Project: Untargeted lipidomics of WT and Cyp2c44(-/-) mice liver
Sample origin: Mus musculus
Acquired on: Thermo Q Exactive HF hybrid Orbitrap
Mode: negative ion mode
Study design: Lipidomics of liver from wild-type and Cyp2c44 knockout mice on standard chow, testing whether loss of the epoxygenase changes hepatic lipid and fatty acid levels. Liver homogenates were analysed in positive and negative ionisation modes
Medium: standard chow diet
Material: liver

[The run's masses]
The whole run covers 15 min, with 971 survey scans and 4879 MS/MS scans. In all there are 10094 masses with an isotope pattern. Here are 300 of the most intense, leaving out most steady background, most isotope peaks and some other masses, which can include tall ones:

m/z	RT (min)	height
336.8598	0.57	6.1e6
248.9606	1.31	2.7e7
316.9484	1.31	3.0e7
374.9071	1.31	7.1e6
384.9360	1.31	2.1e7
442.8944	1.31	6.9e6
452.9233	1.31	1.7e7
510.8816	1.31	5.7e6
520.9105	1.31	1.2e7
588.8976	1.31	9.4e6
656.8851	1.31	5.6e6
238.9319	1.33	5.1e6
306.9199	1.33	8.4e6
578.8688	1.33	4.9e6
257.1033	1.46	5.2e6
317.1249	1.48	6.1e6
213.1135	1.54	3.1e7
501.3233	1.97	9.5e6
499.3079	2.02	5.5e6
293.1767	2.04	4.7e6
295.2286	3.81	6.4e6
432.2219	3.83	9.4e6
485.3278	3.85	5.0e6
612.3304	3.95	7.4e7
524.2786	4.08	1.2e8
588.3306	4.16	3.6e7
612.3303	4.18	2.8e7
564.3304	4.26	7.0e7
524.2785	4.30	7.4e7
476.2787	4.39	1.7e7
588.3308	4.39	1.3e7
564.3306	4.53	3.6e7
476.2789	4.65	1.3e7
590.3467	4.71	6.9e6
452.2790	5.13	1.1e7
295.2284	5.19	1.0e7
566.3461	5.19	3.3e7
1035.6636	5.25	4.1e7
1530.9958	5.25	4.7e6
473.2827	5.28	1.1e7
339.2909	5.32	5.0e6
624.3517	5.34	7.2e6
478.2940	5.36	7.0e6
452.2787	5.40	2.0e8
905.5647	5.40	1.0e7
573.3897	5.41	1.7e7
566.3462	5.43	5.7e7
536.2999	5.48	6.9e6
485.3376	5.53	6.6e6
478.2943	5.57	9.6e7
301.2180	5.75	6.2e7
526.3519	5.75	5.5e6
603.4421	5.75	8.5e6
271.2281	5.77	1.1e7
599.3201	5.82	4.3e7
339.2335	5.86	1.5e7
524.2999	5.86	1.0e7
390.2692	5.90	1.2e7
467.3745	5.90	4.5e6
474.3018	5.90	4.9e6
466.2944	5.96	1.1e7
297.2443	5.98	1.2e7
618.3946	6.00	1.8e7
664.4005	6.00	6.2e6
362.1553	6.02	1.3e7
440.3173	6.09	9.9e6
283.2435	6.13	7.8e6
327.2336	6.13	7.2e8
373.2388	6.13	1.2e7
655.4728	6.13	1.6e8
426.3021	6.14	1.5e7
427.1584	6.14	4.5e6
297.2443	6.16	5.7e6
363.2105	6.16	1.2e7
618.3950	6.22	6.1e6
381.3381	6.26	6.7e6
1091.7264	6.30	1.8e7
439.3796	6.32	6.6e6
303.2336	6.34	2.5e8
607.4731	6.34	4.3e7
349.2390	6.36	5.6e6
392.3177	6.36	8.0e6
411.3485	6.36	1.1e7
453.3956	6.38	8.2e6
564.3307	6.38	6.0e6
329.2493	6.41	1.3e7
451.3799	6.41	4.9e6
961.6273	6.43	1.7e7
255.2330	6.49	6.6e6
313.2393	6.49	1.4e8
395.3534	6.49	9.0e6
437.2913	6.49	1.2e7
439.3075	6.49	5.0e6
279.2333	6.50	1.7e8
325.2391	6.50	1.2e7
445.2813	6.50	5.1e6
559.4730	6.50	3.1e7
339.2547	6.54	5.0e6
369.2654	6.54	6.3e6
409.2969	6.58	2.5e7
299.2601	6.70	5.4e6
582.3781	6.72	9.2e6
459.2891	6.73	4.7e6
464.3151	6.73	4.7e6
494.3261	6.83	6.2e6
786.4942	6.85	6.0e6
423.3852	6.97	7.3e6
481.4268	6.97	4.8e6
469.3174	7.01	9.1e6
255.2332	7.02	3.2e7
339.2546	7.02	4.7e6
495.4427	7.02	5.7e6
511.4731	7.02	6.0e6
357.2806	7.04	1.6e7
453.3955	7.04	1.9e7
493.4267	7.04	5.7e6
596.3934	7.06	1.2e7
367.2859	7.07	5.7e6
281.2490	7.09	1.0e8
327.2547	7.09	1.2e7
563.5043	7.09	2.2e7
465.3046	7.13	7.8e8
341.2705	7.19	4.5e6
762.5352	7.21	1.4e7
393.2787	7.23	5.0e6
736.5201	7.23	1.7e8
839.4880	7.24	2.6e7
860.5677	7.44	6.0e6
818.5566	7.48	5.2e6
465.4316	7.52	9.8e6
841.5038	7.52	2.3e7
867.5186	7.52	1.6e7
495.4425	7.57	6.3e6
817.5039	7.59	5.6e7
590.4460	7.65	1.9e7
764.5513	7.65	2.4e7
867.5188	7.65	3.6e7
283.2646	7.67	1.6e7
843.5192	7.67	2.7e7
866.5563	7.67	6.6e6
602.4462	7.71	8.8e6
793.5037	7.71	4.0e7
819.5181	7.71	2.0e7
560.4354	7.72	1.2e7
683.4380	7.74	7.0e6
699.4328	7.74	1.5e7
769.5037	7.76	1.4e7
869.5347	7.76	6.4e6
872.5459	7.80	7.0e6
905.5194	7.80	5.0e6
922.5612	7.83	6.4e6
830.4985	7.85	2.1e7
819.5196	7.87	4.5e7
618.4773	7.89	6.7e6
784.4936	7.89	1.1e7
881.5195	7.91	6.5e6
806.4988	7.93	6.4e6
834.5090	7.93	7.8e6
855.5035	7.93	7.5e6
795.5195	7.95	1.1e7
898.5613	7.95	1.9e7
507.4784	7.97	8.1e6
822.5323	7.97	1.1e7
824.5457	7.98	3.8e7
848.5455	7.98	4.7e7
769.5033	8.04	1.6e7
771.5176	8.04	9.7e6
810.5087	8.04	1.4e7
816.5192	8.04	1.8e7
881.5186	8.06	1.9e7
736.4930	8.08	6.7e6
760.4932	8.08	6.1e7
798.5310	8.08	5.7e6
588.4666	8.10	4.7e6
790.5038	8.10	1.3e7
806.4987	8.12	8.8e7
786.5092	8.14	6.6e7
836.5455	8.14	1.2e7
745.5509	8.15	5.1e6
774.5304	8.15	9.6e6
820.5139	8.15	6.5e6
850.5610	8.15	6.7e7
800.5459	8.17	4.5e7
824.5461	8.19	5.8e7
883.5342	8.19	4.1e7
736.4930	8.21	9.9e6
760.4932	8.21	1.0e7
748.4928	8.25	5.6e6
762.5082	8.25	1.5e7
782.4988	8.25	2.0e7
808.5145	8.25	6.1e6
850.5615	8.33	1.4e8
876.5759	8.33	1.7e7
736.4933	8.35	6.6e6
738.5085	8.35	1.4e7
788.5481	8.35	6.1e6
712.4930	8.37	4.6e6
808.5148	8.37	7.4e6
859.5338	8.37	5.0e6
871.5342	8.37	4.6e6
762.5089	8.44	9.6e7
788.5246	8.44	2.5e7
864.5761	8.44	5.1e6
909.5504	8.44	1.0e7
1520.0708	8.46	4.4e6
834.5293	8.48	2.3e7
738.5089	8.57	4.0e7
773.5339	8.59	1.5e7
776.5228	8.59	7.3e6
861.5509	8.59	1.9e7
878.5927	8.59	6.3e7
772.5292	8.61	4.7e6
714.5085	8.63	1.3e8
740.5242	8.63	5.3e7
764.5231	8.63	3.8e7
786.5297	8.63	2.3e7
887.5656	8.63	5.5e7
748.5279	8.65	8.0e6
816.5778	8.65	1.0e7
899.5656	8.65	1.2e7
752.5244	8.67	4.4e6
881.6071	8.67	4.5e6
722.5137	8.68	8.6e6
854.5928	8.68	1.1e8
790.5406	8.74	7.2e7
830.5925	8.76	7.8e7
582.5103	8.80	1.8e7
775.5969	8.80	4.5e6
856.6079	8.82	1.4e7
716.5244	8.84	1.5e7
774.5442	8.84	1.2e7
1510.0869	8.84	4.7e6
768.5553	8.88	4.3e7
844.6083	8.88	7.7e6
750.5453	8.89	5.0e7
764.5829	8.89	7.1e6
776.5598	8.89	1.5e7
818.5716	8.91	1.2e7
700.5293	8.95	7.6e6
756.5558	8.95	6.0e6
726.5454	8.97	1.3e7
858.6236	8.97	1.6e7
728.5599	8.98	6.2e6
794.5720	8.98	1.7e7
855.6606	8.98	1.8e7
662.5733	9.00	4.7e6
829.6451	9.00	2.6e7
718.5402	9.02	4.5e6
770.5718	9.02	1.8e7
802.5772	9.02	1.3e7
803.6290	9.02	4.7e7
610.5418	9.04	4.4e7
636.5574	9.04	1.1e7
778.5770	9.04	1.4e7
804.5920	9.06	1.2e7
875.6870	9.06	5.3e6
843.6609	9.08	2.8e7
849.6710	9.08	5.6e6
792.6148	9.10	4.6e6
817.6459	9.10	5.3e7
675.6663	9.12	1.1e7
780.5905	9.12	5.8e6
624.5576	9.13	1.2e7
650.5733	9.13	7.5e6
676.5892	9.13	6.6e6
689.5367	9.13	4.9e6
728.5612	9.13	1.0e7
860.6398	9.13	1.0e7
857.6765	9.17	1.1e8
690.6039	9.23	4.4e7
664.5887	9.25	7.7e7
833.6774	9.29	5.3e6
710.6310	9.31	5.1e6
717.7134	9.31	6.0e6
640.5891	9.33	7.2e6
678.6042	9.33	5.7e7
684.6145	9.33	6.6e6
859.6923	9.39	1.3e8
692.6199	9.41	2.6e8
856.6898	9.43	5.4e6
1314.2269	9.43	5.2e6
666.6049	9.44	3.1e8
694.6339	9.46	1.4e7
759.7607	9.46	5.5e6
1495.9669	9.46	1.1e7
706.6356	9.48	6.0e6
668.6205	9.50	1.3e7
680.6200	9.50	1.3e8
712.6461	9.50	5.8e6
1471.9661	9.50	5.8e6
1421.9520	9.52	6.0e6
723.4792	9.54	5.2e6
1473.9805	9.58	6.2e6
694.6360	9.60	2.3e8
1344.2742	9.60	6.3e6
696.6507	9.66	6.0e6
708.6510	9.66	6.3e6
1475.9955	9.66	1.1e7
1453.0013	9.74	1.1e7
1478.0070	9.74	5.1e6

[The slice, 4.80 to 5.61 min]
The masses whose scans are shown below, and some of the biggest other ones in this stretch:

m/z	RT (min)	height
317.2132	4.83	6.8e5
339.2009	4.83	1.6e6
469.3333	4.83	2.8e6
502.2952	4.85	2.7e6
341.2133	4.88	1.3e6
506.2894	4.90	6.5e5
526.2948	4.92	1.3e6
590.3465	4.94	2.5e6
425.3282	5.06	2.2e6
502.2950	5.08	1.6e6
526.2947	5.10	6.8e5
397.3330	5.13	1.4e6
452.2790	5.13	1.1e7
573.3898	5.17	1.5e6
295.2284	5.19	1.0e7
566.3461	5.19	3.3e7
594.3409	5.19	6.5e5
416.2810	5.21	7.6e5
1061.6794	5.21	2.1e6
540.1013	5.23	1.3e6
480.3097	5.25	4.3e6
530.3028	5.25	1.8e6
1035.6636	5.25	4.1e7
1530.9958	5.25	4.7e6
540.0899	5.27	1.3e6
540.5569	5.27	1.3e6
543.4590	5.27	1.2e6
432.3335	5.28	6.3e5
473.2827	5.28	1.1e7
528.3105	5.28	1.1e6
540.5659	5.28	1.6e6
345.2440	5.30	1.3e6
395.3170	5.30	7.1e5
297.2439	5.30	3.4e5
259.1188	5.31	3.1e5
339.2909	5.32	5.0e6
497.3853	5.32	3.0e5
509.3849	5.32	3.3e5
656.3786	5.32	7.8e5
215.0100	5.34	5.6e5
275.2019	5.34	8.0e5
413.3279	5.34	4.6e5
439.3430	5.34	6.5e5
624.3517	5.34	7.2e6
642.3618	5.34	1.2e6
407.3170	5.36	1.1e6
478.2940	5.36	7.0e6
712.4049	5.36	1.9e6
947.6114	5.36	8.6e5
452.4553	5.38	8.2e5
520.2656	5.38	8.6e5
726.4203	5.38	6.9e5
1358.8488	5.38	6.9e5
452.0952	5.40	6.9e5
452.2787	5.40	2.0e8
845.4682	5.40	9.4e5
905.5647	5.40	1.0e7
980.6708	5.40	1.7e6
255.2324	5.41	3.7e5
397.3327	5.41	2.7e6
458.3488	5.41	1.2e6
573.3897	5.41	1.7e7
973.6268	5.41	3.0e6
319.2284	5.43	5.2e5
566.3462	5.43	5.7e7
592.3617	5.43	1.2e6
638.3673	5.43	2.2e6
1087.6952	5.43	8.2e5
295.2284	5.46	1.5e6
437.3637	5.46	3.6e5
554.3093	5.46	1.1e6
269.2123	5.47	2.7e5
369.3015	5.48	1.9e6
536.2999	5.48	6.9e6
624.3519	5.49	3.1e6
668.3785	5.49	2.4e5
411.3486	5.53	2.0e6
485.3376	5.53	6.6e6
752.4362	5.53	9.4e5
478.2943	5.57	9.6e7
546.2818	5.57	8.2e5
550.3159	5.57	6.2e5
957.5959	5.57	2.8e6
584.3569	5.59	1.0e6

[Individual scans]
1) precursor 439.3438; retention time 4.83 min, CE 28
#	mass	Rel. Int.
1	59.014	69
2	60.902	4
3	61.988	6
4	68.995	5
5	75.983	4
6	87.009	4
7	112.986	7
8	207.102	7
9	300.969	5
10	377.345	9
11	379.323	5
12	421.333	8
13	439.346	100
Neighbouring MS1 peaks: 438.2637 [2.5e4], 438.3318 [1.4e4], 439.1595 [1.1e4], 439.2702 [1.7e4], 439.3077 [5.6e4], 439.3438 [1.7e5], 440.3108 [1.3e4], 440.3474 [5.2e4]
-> The ion is C26H47O5-. Confidence 0.95.
Assigned peaks: 59.014 C2H3O2-; 87.009 C3H3O3-; 207.102 C12H15O3-; 379.323 C24H43O3-; 421.333 C26H45O4-; 439.346 C26H47O5- (precursor)

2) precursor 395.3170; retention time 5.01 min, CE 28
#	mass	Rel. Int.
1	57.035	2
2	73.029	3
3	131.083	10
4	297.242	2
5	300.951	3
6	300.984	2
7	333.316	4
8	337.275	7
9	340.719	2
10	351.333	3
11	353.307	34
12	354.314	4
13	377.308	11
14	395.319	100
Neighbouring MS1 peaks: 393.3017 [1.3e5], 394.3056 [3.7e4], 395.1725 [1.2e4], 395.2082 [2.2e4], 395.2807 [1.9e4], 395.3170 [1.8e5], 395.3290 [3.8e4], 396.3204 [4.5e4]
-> The ion is C24H43O4-. Confidence 1.00.
Assigned peaks: 57.035 C3H5O-; 73.029 C3H5O2-; 333.316 C23H41O-; 337.275 C21H37O3-; 353.307 C22H41O3-; 377.308 C24H41O3-; 395.319 C24H43O4- (precursor)

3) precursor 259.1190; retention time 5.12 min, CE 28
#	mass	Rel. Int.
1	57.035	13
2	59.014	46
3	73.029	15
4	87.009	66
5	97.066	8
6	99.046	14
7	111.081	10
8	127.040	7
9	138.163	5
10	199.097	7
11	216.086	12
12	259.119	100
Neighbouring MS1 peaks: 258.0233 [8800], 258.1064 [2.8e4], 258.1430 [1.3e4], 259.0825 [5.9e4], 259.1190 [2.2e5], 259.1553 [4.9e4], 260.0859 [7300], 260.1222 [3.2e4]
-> The ion is C12H19O6-. Confidence 1.00.
Assigned peaks: 57.035 C3H5O-; 59.014 C2H3O2-; 73.029 C3H5O2-; 87.009 C3H3O3-; 97.066 C6H9O-; 99.046 C5H7O2-; 111.081 C7H11O-; 127.040 C6H7O3-; 199.097 C10H15O4-; 259.119 C12H19O6- (precursor)

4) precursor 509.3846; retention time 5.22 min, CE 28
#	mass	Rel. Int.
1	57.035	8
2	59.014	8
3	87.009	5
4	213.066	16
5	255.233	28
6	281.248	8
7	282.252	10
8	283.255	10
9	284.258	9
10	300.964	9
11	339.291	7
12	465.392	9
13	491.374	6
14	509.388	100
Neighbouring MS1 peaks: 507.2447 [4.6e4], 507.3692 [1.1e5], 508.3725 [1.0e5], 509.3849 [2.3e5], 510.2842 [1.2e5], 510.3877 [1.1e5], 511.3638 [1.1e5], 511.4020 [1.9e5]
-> Ion formula probably C30H53O6-. This scan alone may not settle the call.

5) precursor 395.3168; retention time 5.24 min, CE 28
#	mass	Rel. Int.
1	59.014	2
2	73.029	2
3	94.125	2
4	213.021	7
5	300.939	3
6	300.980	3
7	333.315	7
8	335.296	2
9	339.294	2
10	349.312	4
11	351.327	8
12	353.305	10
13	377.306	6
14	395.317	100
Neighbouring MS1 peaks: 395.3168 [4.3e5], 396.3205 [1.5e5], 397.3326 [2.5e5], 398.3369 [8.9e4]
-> The ion is C24H43O4-.

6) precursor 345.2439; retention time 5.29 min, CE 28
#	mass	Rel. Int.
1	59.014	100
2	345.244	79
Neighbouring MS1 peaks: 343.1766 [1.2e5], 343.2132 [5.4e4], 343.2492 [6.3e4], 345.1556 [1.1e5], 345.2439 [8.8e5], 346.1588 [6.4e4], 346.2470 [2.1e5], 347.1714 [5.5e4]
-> Ion formula probably C22H33O3-. Confidence 0.56.
Assigned peaks: 59.014 C2H3O2-; 345.244 C22H33O3- (precursor)

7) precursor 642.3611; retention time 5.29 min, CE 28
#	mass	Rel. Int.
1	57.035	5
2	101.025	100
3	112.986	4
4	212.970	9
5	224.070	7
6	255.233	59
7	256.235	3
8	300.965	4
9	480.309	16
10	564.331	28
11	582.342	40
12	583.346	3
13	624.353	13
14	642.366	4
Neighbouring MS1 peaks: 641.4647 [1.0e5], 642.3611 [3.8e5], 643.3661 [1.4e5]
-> Tentatively the lipid PC 20:0;O2 (C28H56NO10P, [M+HCOO]-). Confidence 0.69.
Assigned peaks: 57.035 C3H5O-; 101.025 C4H5O3-; 224.070 C7H15NO5P-; 255.233 C16H31O2-; 480.309 C23H47NO7P-; 564.331 C27H51NO9P-; 582.342 C27H53NO10P-; 624.353 C29H55NO11P-; 642.366 C29H57NO12P- (precursor)

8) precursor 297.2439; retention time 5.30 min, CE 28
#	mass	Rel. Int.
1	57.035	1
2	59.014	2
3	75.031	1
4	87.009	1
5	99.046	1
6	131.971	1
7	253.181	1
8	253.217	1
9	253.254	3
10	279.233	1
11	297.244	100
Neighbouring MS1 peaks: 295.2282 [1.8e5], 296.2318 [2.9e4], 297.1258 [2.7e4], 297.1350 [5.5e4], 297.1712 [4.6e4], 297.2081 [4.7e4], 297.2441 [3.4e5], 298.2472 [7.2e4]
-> The ion is C18H33O3-. Confidence 0.99.
Assigned peaks: 57.035 C3H5O-; 59.014 C2H3O2-; 87.009 C3H3O3-; 99.046 C5H7O2-; 253.181 C15H25O3-; 253.217 C16H29O2-; 253.254 C17H33O-; 279.233 C18H31O2-; 297.244 C18H33O3- (precursor)

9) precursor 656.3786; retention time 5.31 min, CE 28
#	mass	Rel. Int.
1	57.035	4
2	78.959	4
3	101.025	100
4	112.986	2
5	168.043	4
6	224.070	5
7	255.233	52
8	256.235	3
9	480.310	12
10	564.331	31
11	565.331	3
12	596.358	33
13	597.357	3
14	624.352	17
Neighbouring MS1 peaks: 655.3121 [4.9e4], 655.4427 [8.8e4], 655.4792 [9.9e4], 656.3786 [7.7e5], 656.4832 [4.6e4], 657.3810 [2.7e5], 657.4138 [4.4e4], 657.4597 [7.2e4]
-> Tentatively the lipid PC 21:0;O2 (C29H58NO10P, [M+HCOO]-). Confidence 0.62.
Assigned peaks: 57.035 C3H5O-; 101.025 C4H5O3-; 224.070 C7H15NO5P-; 255.233 C16H31O2-; 480.310 C23H47NO7P-; 564.331 C27H51NO9P-; 596.358 C28H55NO10P-; 624.352 C29H55NO11P-

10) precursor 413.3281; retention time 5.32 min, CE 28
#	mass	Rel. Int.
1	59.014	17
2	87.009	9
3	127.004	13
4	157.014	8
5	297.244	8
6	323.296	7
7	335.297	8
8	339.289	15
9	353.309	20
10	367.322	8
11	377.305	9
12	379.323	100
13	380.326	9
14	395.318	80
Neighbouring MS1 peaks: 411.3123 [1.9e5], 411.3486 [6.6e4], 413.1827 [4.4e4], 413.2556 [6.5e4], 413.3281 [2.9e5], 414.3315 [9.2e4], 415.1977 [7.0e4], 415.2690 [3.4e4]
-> The ion is C24H45O5-.

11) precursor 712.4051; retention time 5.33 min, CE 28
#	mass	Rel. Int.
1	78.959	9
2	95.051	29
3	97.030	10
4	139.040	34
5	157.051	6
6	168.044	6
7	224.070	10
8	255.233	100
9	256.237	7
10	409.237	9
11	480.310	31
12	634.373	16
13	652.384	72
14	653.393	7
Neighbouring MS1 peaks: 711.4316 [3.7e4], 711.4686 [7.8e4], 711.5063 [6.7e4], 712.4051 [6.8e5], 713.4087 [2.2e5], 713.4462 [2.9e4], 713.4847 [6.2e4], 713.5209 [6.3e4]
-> Likely formula C32H62NO11P ([M+HCOO]-, ion C33H63NO13P-). Confidence 0.75.
Assigned peaks: 78.959 O3P-; 95.051 C6H7O-; 97.030 C5H5O2-; 139.040 C7H7O3-; 157.051 C7H9O4-; 168.044 C4H11NO4P-; 224.070 C7H15NO5P-; 255.233 C16H31O2-; 409.237 C19H38O7P-; 480.310 C23H47NO7P-; 634.373 C31H57NO10P-; 652.384 C31H59NO11P-

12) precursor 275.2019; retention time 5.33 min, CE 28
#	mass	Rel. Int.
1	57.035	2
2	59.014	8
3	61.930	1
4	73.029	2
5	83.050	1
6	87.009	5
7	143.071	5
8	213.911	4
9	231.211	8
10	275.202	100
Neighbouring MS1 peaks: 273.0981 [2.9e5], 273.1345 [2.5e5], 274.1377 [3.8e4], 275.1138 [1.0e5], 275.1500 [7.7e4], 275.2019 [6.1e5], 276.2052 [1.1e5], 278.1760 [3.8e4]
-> The ion is C18H27O2-. This scan alone may not settle the call.

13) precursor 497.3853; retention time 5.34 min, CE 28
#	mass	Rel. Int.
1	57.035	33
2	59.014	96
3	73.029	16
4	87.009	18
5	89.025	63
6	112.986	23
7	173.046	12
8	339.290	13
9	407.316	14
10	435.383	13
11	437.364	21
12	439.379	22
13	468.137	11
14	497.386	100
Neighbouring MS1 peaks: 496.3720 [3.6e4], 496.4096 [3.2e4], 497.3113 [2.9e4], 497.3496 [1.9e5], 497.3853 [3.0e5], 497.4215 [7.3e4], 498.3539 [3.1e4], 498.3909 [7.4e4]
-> Ion formula probably C29H53O6-. Confidence 0.51. The spectrum may be mixed.
Assigned peaks: 57.035 C3H5O-; 59.014 C2H3O2-; 73.029 C3H5O2-; 87.009 C3H3O3-; 89.025 C3H5O3-; 173.046 C7H9O5-; 339.290 C21H39O3-; 407.316 C25H43O4-; 437.364 C27H49O4-; 439.379 C27H51O4-; 497.386 C29H53O6- (precursor)

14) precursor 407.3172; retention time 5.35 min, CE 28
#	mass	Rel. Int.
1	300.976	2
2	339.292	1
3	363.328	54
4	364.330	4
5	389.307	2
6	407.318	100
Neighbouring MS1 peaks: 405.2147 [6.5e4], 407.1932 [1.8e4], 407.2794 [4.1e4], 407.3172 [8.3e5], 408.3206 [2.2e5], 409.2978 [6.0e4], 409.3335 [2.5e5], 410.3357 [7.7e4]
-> The ion is C25H43O4-. Confidence 1.00. Likely class: Fatty Acyls.
Assigned peaks: 363.328 C24H43O2-; 407.318 C25H43O4- (precursor)

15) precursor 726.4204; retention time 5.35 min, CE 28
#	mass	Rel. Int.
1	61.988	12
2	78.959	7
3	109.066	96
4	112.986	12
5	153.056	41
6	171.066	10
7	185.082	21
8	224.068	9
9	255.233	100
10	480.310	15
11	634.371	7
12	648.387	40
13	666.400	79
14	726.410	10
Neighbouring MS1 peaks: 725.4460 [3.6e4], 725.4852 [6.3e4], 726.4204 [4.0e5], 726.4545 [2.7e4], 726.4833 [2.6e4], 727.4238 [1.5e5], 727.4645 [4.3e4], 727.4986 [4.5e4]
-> Losses from the precursor: C2H4O2 to 666.400. Small ions: 153.056 C8H9O3-, 109.066 C7H9O-. No confident formula. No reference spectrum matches.

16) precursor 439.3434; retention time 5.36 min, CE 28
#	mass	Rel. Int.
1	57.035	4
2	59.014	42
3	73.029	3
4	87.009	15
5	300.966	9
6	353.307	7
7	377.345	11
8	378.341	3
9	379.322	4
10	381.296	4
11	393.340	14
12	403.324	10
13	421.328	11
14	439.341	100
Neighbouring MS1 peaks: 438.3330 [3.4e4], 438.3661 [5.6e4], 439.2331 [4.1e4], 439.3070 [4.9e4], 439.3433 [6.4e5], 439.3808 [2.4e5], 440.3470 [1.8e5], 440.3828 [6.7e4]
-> The ion is C26H47O5-. Confidence 0.96.
Assigned peaks: 57.035 C3H5O-; 59.014 C2H3O2-; 73.029 C3H5O2-; 87.009 C3H3O3-; 353.307 C22H41O3-; 377.345 C25H45O2-; 379.322 C24H43O3-; 403.324 C26H43O3-; 439.341 C26H47O5- (precursor)

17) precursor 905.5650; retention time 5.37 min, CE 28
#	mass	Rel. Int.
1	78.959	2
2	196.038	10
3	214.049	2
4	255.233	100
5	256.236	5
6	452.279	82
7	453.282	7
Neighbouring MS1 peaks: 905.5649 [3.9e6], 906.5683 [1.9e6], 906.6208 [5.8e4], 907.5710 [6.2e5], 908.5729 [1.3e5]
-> The ion is C42H87N2O14P2-. Confidence 0.95. Likely class: Glycerophospholipids.
Assigned peaks: 196.038 C5H11NO5P-; 255.233 C16H31O2-; 452.279 C21H43NO7P-

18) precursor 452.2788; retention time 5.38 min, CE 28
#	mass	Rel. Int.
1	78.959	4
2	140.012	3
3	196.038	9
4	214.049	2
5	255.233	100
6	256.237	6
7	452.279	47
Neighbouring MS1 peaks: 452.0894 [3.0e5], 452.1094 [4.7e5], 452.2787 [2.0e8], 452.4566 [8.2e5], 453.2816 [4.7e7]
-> LPE 16:0, C21H44NO7P, [M-H]-; lysophosphatidylethanolamine by its class-specific fragments. The spectrum gives chain length, not branching or attachment site.
Assigned peaks: 196.038 C5H11NO5P-; 255.233 C16H31O2-; 452.279 C21H43NO7P- (precursor)

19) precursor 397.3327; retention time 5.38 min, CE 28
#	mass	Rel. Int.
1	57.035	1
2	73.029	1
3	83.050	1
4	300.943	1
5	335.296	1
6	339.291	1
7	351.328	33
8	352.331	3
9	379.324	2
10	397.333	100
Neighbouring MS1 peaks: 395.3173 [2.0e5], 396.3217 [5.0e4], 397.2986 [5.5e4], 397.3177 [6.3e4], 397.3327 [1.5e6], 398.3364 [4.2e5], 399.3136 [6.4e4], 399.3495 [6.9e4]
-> The ion is C24H45O4-. Confidence 1.00.
Assigned peaks: 57.035 C3H5O-; 339.291 C21H39O3-; 351.328 C23H43O2-; 397.333 C24H45O4- (precursor)

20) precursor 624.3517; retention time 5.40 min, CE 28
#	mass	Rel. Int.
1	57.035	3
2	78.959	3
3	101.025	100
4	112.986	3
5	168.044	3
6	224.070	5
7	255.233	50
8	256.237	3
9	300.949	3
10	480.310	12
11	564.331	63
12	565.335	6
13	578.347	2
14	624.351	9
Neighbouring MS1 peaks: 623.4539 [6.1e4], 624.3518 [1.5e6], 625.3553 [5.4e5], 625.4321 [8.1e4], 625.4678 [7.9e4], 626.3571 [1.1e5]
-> Tentatively the lipid PC 20:1;O (C28H54NO9P, [M+HCOO]-). Confidence 0.61.
Assigned peaks: 101.025 C4H5O3-; 224.070 C7H15NO5P-; 255.233 C16H31O2-; 480.310 C23H47NO7P-; 564.331 C27H51NO9P-; 624.351 C29H55NO11P- (precursor)

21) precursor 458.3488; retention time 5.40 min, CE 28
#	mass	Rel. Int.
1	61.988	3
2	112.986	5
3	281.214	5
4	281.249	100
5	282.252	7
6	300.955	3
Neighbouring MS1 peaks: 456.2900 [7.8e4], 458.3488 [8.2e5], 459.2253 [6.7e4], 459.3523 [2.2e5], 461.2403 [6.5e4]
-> Ranked ion formulas (unconfirmed): C25H48NO6-, score 0.72. Top candidate: [M-H]- of C25H49NO6. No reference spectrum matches.

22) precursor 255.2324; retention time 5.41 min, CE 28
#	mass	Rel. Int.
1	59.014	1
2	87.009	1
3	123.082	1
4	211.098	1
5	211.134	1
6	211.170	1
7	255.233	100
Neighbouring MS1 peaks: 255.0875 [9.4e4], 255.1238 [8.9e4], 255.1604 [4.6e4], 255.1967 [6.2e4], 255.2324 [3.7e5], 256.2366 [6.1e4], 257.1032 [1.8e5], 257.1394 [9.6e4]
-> The ion is C16H31O2-. May be an in-source fragment.

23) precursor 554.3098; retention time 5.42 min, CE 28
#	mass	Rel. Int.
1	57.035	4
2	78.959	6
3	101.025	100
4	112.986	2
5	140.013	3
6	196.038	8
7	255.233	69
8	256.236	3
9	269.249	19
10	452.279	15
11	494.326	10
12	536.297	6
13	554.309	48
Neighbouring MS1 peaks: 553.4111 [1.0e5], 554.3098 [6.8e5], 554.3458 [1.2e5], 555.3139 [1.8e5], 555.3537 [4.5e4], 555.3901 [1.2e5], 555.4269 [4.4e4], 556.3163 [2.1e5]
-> Tentatively the lipid PE 20:0;O2 (C25H50NO10P, [M-H]-). Confidence 0.74.
Assigned peaks: 78.959 O3P-; 101.025 C4H5O3-; 196.038 C5H11NO5P-; 255.233 C16H31O2-; 269.249 C17H33O2-; 452.279 C21H43NO7P-; 554.309 C25H49NO10P- (precursor)

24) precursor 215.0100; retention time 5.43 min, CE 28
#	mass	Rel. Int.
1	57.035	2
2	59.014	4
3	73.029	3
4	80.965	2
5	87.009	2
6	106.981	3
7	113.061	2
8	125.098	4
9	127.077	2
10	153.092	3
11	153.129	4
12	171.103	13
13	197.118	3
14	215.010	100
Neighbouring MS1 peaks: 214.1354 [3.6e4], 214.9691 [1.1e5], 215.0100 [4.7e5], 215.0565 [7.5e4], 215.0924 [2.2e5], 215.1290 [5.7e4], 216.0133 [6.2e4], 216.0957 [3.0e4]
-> Small ions: 87.009 C3H3O3-, 59.014 C2H3O2-, 57.035 C3H5O-. No confident formula. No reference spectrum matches. The spectrum may be mixed.

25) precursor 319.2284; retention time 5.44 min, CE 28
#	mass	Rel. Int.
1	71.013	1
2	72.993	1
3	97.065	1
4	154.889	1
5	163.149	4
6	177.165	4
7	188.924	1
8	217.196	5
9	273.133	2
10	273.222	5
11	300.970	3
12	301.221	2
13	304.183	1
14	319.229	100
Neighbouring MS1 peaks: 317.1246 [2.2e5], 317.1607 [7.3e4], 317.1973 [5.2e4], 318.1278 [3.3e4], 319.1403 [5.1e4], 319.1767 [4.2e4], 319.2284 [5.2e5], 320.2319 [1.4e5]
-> The ion is C20H31O3-. Confidence 1.00.
Assigned peaks: 71.013 C3H3O2-; 72.993 C2HO3-; 97.065 C6H9O-; 163.149 C12H19-; 177.165 C13H21-; 217.196 C16H25-; 273.222 C19H29O-; 319.229 C20H31O3- (precursor)

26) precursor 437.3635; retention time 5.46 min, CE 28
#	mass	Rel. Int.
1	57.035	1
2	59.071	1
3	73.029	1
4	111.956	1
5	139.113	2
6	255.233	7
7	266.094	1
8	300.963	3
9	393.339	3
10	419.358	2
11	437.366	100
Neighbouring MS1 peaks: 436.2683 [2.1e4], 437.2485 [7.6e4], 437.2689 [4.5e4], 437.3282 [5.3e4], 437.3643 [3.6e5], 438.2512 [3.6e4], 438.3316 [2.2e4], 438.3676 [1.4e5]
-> The ion is C27H49O4-. Confidence 0.99.
Assigned peaks: 57.035 C3H5O-; 73.029 C3H5O2-; 139.113 C9H15O-; 255.233 C16H31O2-; 393.339 C25H45O3-; 437.366 C27H49O4- (precursor)

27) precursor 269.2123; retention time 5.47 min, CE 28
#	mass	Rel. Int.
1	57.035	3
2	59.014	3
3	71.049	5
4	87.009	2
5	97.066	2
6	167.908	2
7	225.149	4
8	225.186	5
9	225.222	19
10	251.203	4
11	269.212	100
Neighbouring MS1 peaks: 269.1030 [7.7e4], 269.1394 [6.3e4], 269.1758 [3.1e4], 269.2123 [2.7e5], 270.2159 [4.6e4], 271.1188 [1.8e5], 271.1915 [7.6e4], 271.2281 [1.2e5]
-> The ion is C16H29O3-. Confidence 0.99.
Assigned peaks: 57.035 C3H5O-; 59.014 C2H3O2-; 71.049 C4H7O-; 87.009 C3H3O3-; 97.066 C6H9O-; 225.149 C13H21O3-; 225.186 C14H25O2-; 225.222 C15H29O-; 251.203 C16H27O2-; 269.212 C16H29O3- (precursor)

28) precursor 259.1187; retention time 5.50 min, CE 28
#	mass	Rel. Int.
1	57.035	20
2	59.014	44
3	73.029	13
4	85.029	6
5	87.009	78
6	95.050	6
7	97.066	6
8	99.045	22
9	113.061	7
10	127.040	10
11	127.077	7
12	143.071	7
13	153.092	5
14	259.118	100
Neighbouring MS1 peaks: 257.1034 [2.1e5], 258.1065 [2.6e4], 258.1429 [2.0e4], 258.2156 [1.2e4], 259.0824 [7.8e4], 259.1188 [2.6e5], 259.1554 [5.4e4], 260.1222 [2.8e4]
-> The ion is C12H19O6-. Confidence 1.00.
Assigned peaks: 57.035 C3H5O-; 59.014 C2H3O2-; 73.029 C3H5O2-; 85.029 C4H5O2-; 87.009 C3H3O3-; 95.050 C6H7O-; 97.066 C6H9O-; 99.045 C5H7O2-; 113.061 C6H9O2-; 127.040 C6H7O3-; 127.077 C7H11O2-; 143.071 C7H11O3-; 153.092 C9H13O2-; 259.118 C12H19O6- (precursor)

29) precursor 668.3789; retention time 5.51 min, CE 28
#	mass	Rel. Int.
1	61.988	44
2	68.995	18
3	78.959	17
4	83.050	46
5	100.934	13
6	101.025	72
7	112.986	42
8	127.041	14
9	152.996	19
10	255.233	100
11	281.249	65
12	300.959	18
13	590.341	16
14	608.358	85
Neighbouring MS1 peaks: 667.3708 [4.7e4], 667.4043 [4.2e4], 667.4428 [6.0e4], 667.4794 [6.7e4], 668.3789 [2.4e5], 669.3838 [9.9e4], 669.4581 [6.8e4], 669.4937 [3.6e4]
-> The ion is C31H59NO12P-. Confidence 0.99. Likely class: Glycerophospholipids.
Assigned peaks: 78.959 O3P-; 83.050 C5H7O-; 101.025 C4H5O3-; 127.041 C6H7O3-; 152.996 C3H6O5P-; 255.233 C16H31O2-; 281.249 C18H33O2-; 608.358 C29H55NO10P-

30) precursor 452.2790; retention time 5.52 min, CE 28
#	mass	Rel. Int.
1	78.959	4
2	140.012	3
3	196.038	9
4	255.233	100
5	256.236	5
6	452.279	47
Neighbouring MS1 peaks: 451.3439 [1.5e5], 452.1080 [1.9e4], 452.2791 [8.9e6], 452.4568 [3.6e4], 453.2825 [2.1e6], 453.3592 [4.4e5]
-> LPE 16:0, C21H44NO7P, [M-H]-; lysophosphatidylethanolamine by its class-specific fragments. Branching and the place of the chain on the backbone are not determined.
Assigned peaks: 196.038 C5H11NO5P-; 255.233 C16H31O2-; 452.279 C21H43NO7P- (precursor)

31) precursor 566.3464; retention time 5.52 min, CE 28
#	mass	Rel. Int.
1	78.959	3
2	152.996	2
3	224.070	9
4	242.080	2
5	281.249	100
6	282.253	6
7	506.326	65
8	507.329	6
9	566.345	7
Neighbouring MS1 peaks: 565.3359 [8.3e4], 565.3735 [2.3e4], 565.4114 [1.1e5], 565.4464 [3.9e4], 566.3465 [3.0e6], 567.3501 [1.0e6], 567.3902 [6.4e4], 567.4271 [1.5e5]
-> lysophosphatidylcholine; LPC 18:1; C26H52NO7P; [M+HCOO]-.
Assigned peaks: 224.070 C7H15NO5P-; 281.249 C18H33O2-; 506.326 C25H49NO7P-; 566.345 C27H53NO9P- (precursor)

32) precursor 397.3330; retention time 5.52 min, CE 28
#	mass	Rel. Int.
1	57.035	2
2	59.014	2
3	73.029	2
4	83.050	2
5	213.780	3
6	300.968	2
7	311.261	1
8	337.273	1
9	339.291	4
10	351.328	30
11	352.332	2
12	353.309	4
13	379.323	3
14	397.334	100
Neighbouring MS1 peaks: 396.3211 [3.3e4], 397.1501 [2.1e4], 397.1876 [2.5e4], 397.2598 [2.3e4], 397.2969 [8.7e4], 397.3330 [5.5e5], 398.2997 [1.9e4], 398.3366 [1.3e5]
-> The ion is C24H45O4-. Confidence 1.00.
Assigned peaks: 57.035 C3H5O-; 59.014 C2H3O2-; 73.029 C3H5O2-; 83.050 C5H7O-; 311.261 C19H35O3-; 339.291 C21H39O3-; 351.328 C23H43O2-; 379.323 C24H43O3-; 397.334 C24H45O4- (precursor)

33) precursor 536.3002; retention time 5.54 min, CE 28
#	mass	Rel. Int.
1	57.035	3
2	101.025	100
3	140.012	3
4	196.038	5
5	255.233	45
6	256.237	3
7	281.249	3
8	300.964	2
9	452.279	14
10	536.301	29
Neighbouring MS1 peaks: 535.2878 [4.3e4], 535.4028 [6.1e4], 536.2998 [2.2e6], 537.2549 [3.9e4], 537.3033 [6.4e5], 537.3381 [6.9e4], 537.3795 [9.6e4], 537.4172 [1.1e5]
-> Comes out with scan 23, and together they fit one molecule, C25H50NO10P, as [M-H]- there and [M-H-H2O]- here. That would make the ion C25H47NO9P-.
Assigned peaks: 101.025 C4H5O3-; 196.038 C5H11NO5P-; 255.233 C16H31O2-; 452.279 C21H43NO7P-; 536.301 C25H47NO9P- (precursor)

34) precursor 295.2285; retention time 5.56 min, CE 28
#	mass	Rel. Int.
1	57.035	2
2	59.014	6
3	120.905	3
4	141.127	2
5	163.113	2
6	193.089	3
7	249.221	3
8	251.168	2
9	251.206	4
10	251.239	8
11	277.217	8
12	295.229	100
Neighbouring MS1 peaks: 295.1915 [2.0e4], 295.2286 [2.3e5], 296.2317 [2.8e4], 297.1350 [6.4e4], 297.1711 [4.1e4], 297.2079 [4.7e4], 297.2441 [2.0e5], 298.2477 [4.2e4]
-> The ion is C18H31O3-. Confidence 0.99. Likely class: Fatty Acyls.
Assigned peaks: 57.035 C3H5O-; 59.014 C2H3O2-; 163.113 C11H15O-; 251.239 C17H31O-; 277.217 C18H29O2-; 295.229 C18H31O3- (precursor)

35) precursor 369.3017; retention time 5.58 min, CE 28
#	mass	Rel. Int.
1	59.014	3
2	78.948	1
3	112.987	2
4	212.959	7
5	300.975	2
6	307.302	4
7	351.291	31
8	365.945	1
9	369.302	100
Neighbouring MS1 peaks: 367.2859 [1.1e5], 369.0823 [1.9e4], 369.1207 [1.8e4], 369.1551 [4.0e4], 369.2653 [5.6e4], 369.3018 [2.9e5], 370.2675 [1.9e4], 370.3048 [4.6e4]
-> The ion is C22H41O4-. Confidence 1.00. Likely class: Fatty Acyls.
Assigned peaks: 59.014 C2H3O2-; 351.291 C22H39O3-; 369.302 C22H41O4- (precursor)

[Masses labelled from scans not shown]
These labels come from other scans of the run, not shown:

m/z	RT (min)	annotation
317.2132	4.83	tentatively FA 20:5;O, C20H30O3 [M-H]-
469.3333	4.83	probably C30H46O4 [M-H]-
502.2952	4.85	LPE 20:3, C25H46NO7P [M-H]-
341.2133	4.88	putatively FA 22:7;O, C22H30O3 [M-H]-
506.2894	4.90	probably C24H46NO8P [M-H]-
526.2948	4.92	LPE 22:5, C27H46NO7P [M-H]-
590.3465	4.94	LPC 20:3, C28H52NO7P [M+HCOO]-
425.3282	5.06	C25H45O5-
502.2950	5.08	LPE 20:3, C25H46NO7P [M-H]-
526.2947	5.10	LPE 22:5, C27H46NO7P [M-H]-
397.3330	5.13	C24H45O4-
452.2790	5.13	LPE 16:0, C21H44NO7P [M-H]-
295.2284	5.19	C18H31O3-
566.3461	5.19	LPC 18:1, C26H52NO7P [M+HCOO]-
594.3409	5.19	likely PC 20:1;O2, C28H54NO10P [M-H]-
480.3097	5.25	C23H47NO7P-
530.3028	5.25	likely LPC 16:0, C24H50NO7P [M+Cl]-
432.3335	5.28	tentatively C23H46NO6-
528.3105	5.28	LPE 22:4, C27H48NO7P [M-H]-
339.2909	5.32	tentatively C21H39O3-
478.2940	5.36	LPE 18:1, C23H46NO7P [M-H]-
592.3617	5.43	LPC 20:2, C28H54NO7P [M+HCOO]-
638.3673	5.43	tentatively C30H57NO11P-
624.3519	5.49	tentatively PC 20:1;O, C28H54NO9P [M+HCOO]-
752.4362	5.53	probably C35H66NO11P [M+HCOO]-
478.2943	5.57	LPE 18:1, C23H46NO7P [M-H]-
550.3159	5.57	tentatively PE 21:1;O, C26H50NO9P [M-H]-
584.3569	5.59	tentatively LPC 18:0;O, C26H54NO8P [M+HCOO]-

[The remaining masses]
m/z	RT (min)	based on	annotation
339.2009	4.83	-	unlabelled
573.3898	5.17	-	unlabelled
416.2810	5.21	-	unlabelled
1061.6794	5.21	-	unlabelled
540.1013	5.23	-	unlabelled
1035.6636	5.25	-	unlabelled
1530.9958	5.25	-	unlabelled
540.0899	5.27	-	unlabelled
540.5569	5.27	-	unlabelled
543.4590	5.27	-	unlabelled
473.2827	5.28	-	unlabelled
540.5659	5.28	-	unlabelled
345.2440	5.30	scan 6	tentatively C22H33O3-
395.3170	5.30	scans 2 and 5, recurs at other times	C24H43O4- (perhaps background, or a peak's tail)
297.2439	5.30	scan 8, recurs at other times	C18H33O3- (perhaps background, or a peak's tail)
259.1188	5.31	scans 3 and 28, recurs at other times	C12H19O6- (perhaps background, or a peak's tail)
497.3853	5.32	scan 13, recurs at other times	tentatively C29H53O6- (the spectrum may be mixed) (perhaps background, or a peak's tail)
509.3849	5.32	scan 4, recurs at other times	tentatively C30H53O6- (perhaps background, or a peak's tail)
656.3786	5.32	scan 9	tentatively PC 21:0;O2, C29H58NO10P [M+HCOO]-
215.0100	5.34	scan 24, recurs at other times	unlabelled (perhaps background, or a peak's tail)
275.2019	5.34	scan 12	probably C18H27O2-
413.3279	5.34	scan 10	probably C24H45O5-
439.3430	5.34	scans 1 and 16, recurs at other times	C26H47O5- (perhaps background, or a peak's tail)
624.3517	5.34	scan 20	tentatively PC 20:1;O, C28H54NO9P [M+HCOO]-
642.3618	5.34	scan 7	tentatively PC 20:0;O2, C28H56NO10P [M+HCOO]-
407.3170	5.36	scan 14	C25H43O4-
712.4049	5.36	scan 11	probably C32H62NO11P [M+HCOO]-
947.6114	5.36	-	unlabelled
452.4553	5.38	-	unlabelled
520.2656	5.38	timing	probably [M-H+HCOONa]- of the molecule that gives 452.2787 (LPE 16:0)
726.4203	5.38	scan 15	unlabelled
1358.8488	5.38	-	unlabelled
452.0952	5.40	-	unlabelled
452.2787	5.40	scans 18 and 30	LPE 16:0, C21H44NO7P [M-H]-
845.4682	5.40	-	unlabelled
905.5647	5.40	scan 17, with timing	probably [2M-H]- of the molecule that gives 452.2787 (LPE 16:0)
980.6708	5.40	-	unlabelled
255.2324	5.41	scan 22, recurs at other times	probably C16H31O2- (perhaps background, or a peak's tail)
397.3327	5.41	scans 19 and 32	C24H45O4-
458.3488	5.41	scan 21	unlabelled
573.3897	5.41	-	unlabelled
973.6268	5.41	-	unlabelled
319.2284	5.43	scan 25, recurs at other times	C20H31O3- (perhaps background, or a peak's tail)
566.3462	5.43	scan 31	LPC 18:1, C26H52NO7P [M+HCOO]-
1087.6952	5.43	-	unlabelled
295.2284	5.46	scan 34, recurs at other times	C18H31O3- (perhaps background, or a peak's tail)
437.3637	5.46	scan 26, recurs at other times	C27H49O4- (perhaps background, or a peak's tail)
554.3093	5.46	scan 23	tentatively PE 20:0;O2, C25H50NO10P [M-H]-
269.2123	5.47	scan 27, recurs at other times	C16H29O3- (perhaps background, or a peak's tail)
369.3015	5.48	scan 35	C22H41O4-
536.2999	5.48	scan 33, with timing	probably [M-H-H2O]- of the molecule that gives 554.3093 (tentatively PE 20:0;O2)
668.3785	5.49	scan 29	C31H59NO12P-
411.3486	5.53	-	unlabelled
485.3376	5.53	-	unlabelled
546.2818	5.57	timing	probably [M-H+HCOONa]- of the molecule that gives 478.2943 (LPE 18:1)
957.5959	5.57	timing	probably [2M-H]- of the molecule that gives 478.2943 (LPE 18:1)

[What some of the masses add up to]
- At 5.40 min, 3 masses probably come from one molecule, LPE 16:0 (C21H44NO7P): 452.2787 [M-H]-, 520.2656 [M-H+HCOONa]- and 905.5647 [2M-H]-.
- At 5.46 min, 2 masses probably come from one molecule, tentatively PE 20:0;O2 (C25H50NO10P): 554.3093 [M-H]- and 536.2999 [M-H-H2O]-.
- At 5.57 min, 3 masses probably come from one molecule, LPE 18:1 (C23H46NO7P): 478.2943 [M-H]-, 546.2818 [M-H+HCOONa]- and 957.5959 [2M-H]-.